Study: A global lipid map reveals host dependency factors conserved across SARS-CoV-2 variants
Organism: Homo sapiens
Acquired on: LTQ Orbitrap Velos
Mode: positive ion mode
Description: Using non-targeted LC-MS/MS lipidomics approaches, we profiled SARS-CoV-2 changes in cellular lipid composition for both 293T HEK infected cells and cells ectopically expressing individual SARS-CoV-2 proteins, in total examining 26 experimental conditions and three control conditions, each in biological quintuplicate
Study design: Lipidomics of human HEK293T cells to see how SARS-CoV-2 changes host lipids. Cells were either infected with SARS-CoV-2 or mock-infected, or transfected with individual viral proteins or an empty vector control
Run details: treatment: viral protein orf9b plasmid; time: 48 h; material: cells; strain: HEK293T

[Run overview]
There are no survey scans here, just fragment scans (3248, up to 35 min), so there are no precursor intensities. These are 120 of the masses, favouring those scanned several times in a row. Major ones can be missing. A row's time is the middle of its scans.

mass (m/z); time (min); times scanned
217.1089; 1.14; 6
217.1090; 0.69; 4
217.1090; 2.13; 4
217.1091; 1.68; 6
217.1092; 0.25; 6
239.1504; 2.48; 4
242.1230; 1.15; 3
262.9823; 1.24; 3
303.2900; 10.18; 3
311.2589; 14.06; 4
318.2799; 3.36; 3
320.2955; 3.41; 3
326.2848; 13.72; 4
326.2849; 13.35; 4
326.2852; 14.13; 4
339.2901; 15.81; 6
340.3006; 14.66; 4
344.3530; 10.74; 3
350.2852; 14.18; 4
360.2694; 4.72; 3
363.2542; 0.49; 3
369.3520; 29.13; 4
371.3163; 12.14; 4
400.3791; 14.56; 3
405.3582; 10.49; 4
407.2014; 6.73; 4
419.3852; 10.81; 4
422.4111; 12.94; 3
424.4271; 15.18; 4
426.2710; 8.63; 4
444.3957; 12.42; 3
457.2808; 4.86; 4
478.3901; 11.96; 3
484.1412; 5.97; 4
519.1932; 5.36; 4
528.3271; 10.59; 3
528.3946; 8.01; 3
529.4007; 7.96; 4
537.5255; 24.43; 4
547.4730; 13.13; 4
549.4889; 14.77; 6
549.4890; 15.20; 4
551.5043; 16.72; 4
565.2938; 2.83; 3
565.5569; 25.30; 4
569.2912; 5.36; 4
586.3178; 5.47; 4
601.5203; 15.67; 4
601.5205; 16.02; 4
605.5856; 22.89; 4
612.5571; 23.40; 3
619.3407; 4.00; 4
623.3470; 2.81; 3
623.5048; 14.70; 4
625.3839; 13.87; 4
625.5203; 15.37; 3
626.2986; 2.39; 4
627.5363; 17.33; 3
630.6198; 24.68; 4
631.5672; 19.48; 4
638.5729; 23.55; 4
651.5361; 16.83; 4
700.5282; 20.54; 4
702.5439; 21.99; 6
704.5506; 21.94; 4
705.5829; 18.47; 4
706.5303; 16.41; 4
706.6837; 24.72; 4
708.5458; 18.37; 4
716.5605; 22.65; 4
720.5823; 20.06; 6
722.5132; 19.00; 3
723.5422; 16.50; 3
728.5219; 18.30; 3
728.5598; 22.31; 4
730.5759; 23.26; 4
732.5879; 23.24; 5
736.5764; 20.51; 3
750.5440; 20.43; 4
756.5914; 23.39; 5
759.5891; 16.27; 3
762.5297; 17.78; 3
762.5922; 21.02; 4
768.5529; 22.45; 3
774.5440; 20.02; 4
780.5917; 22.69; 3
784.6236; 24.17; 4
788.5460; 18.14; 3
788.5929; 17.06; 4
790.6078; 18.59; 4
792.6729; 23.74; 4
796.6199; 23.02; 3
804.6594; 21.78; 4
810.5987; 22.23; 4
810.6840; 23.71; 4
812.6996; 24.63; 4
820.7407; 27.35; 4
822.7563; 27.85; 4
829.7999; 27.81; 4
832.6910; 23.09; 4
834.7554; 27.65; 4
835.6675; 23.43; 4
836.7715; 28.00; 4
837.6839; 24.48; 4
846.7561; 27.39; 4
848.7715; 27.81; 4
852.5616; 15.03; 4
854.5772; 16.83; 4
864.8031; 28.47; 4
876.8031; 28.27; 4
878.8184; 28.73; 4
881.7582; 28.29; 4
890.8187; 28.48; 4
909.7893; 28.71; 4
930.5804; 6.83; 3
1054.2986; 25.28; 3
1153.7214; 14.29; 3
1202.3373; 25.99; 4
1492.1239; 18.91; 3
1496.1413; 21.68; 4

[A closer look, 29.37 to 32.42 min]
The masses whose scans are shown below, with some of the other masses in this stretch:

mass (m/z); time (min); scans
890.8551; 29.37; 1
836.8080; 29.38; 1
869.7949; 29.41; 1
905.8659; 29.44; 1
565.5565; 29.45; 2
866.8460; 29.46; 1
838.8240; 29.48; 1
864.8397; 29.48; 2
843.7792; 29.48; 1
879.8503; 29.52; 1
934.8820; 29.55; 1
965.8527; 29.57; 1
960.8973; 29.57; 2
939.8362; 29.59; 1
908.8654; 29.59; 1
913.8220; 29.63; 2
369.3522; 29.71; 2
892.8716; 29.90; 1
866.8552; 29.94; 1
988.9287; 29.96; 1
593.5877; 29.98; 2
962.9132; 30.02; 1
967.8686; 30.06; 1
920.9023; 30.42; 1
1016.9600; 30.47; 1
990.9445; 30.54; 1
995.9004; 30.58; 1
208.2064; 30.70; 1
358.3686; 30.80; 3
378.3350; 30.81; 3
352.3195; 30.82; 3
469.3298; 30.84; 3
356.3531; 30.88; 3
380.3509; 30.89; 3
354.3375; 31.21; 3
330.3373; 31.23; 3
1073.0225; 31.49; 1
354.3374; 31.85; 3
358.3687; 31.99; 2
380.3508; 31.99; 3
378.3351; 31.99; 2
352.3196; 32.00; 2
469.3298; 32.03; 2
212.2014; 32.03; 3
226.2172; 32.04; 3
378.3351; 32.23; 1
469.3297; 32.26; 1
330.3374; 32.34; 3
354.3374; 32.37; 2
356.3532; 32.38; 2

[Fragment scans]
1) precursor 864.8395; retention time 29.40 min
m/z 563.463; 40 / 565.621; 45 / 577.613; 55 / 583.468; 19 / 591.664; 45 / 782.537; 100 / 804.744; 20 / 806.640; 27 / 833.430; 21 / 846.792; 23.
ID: Best ion formula, uncertain: C55H110NO5+.

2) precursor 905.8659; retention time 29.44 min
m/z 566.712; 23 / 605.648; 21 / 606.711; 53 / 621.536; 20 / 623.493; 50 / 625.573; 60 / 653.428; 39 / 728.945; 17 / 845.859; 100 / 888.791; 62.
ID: Best ion formula, uncertain: C57H113N2O5+. Another ion of the same compound would help confirm this.

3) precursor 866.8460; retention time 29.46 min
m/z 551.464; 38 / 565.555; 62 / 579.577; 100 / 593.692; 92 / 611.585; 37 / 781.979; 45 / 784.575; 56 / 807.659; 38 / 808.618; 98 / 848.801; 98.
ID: Best ion formula, uncertain: C55H110NO5+. What was isolated is the M+2 isotope of that ion.

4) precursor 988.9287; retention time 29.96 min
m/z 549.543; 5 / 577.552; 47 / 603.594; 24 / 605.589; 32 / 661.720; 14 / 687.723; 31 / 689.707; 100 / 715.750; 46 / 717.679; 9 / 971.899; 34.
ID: The ion is C63H122NO6+. Class: Glycerolipids.
Peak assignments:
- 605.589 C40H77O3+
- 717.679 C47H89O4+
- 971.899 C63H119O6+ (loss of NH3)

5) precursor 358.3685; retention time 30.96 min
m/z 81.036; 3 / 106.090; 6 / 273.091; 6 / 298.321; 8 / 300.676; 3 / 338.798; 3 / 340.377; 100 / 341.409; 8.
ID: The ion is C22H48NO2+. This scan alone may not settle the call. Some main peaks are unassigned, so the spectrum may be mixed.

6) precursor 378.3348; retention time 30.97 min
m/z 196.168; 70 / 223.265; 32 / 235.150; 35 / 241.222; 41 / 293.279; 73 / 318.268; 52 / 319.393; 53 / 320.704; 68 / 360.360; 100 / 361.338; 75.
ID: The ion is C22H45NNaO2+. Another ion of the same compound would help confirm this. Some main peaks are unassigned, so the spectrum may be mixed.

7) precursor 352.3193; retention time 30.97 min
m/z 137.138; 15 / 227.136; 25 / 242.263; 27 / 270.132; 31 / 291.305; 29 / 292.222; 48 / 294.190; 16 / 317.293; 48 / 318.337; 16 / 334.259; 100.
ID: Best ion formula, uncertain: C20H43NNaO2+. Another ion of the same compound would help confirm this. Some main peaks are unassigned, so the spectrum may be mixed.

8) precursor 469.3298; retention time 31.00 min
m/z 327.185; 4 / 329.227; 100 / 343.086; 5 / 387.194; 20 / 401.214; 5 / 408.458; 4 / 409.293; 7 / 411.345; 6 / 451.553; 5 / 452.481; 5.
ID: Best ion formula, uncertain: C28H46NaO4+. This scan alone may not settle the call.

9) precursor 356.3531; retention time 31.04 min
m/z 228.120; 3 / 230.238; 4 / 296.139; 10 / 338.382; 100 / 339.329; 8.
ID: Best ion formula, uncertain: C22H46NO2+. Some main peaks are unassigned, so the spectrum may be mixed.

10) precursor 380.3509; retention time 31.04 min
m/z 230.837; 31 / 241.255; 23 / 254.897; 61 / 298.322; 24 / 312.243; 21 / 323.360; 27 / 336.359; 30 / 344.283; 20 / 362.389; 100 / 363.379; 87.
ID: The ion is C22H47NNaO2+. Another ion of the same compound would help confirm this. Some main peaks are unassigned, so the spectrum may be mixed.

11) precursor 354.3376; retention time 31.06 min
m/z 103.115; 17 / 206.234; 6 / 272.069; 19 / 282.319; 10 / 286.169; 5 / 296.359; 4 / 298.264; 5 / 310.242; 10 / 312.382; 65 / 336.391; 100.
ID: Best ion formula, uncertain: C22H44NO2+. This scan alone may not settle the call. Some main peaks are unassigned, so the spectrum may be mixed.

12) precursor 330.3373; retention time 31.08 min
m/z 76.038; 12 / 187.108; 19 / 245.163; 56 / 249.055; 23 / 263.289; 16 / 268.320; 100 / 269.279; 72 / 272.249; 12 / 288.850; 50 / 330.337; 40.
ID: Best ion formula, uncertain: C20H44NO2+. Some main peaks are unassigned, so the spectrum may be mixed.

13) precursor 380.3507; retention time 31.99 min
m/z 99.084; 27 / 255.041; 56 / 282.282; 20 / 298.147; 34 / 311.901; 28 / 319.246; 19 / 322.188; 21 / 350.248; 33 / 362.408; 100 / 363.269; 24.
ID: Best ion formula, uncertain: C22H47NNaO2+. Another ion of the same compound would help confirm this. Some main peaks are unassigned, so the spectrum may be mixed.

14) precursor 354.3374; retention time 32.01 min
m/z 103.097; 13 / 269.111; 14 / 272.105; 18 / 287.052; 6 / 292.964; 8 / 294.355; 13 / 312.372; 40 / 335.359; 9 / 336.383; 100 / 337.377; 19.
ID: Best ion formula, uncertain: C22H44NO2+. Some main peaks are unassigned, so the spectrum may be mixed.

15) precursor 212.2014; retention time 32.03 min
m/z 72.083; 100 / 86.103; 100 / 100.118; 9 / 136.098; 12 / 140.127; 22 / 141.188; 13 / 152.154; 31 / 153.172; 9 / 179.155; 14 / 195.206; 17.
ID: Best ion formula, uncertain: C13H26NO+. This scan alone may not settle the call. Some main peaks are unassigned, so the spectrum may be mixed.

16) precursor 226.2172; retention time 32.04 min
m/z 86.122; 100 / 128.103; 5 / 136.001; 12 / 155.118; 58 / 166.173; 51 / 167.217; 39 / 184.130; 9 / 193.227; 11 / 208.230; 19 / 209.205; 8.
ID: Best ion formula, uncertain: C14H28NO+. This scan alone may not settle the call. Some main peaks are unassigned, so the spectrum may be mixed.

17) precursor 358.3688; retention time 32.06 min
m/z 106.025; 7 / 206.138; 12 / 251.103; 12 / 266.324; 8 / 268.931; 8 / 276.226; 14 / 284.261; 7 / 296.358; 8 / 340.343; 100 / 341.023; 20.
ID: Best ion formula, uncertain: C22H48NO2+.

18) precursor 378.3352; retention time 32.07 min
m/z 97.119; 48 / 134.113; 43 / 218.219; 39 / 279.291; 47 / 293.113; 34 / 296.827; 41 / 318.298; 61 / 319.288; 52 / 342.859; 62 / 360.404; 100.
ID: The ion is C22H45NNaO2+. Another ion of the same compound would help confirm this. Some main peaks are unassigned, so the spectrum may be mixed.

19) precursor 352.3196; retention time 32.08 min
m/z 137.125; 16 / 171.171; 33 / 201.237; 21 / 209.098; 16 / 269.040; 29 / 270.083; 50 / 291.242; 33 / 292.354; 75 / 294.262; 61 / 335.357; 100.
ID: Best ion formula, uncertain: C20H43NNaO2+. Another ion of the same compound would help confirm this. Some main peaks are unassigned, so the spectrum may be mixed.

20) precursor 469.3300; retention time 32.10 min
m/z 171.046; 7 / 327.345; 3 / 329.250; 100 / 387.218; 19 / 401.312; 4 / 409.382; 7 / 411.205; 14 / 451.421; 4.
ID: Best ion formula, uncertain: C28H46NaO4+. This scan alone may not settle the call.

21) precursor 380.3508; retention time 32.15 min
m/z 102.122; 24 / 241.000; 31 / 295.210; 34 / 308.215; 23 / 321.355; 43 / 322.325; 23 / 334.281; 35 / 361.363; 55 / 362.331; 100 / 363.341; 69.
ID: Best ion formula, uncertain: C22H47NNaO2+. Another ion of the same compound would help confirm this. Some main peaks are unassigned, so the spectrum may be mixed.

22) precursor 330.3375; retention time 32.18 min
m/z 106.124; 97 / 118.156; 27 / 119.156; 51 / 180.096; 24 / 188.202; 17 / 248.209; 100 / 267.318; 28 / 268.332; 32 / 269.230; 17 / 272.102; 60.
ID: Best ion formula, uncertain: C20H44NO2+. Some main peaks are unassigned, so the spectrum may be mixed.

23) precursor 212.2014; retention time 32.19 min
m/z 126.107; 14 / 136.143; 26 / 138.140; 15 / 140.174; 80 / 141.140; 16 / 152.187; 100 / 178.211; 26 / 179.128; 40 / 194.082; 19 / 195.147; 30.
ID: Best ion formula, uncertain: C13H26NO+. This scan alone may not settle the call. Some main peaks are unassigned, so the spectrum may be mixed.

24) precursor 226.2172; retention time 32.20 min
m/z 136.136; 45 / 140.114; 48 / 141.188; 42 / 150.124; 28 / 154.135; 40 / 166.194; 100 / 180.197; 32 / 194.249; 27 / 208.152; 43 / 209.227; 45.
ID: Best ion formula, uncertain: C14H28NO+. This scan alone may not settle the call. Some main peaks are unassigned, so the spectrum may be mixed.

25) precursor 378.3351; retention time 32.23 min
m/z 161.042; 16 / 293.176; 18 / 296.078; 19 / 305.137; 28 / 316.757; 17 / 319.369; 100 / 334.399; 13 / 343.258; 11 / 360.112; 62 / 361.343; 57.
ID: The ion is C22H45NNaO2+. Another ion of the same compound would help confirm this. Some main peaks are unassigned, so the spectrum may be mixed.

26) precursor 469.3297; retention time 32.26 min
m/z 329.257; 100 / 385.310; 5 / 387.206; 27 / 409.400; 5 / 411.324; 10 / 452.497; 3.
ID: Best ion formula, uncertain: C28H46NaO4+. This scan alone may not settle the call. Some main peaks are unassigned, so the spectrum may be mixed.

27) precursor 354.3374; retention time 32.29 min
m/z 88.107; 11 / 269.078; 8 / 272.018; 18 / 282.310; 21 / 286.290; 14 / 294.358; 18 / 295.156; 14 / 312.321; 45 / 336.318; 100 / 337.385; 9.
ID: Best ion formula, uncertain: C22H44NO2+. This scan alone may not settle the call. Some main peaks are unassigned, so the spectrum may be mixed.

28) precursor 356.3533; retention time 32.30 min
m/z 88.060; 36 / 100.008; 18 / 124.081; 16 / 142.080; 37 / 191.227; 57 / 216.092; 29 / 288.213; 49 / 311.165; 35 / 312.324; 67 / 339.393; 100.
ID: Best ion formula, uncertain: C22H46NO2+. Some main peaks are unassigned, so the spectrum may be mixed.

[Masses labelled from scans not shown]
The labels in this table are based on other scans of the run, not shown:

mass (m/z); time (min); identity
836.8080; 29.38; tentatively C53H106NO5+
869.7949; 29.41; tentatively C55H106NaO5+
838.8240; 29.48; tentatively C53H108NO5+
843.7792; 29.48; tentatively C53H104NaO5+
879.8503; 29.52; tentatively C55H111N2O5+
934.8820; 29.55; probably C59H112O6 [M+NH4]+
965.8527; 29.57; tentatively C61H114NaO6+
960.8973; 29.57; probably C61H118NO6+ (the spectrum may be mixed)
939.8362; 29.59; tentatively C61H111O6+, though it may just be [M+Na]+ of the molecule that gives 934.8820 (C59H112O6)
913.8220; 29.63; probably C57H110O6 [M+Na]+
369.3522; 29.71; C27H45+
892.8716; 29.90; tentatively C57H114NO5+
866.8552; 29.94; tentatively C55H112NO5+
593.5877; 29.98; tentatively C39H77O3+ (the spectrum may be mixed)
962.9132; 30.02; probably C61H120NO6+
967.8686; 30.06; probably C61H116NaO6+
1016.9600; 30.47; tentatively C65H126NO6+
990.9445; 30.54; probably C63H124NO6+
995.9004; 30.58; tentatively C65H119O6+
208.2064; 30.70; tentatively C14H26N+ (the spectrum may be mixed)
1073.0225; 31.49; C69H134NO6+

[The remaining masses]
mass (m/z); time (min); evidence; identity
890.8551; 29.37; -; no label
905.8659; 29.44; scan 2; tentatively C57H113N2O5+
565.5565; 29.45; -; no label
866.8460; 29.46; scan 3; perhaps an isotope peak of C55H110NO5+
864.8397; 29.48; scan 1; tentatively C55H110NO5+
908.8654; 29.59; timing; probably [M+NH4]+ of the molecule that gives 913.8220 (C57H110O6)
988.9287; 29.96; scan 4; C63H122NO6+
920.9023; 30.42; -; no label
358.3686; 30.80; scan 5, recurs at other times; probably C22H48NO2+ (the spectrum may be mixed) (perhaps background, or a peak's tail)
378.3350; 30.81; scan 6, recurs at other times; probably C22H45NNaO2+ (the spectrum may be mixed) (perhaps background, or a peak's tail)
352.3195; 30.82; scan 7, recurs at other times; tentatively C20H43NNaO2+ (the spectrum may be mixed) (perhaps background, or a peak's tail)
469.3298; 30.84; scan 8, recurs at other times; tentatively C28H46NaO4+ (perhaps background, or a peak's tail)
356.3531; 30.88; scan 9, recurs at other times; tentatively C22H46NO2+ (the spectrum may be mixed) (perhaps background, or a peak's tail)
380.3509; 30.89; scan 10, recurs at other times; probably C22H47NNaO2+ (the spectrum may be mixed) (perhaps background, or a peak's tail)
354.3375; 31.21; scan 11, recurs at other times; tentatively C22H44NO2+ (the spectrum may be mixed) (perhaps background, or a peak's tail)
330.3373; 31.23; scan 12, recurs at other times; tentatively C20H44NO2+ (the spectrum may be mixed) (perhaps background, or a peak's tail)
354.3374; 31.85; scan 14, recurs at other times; tentatively C22H44NO2+ (the spectrum may be mixed) (perhaps background, or a peak's tail)
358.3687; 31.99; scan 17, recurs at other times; tentatively C22H48NO2+ (perhaps background, or a peak's tail)
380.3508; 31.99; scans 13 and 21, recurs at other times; tentatively C22H47NNaO2+ (the spectrum may be mixed) (perhaps background, or a peak's tail)
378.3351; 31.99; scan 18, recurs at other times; probably C22H45NNaO2+ (the spectrum may be mixed) (perhaps background, or a peak's tail)
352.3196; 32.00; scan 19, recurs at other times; tentatively C20H43NNaO2+ (the spectrum may be mixed) (perhaps background, or a peak's tail)
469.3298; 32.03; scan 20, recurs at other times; tentatively C28H46NaO4+ (perhaps background, or a peak's tail)
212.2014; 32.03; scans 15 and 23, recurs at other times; tentatively C13H26NO+ (the spectrum may be mixed) (perhaps background, or a peak's tail)
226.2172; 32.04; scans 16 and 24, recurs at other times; tentatively C14H28NO+ (the spectrum may be mixed) (perhaps background, or a peak's tail)
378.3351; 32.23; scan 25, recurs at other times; probably C22H45NNaO2+ (the spectrum may be mixed) (perhaps background, or a peak's tail)
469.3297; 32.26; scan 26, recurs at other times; tentatively C28H46NaO4+ (the spectrum may be mixed) (perhaps background, or a peak's tail)
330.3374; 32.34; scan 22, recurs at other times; tentatively C20H44NO2+ (the spectrum may be mixed) (perhaps background, or a peak's tail)
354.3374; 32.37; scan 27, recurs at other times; tentatively C22H44NO2+ (the spectrum may be mixed) (perhaps background, or a peak's tail)
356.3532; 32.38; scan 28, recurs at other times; tentatively C22H46NO2+ (the spectrum may be mixed) (perhaps background, or a peak's tail)

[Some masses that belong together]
- At 29.63 min, 2 masses probably come from one molecule, C57H110O6: 913.8220 [M+Na]+ and 908.8654 [M+NH4]+.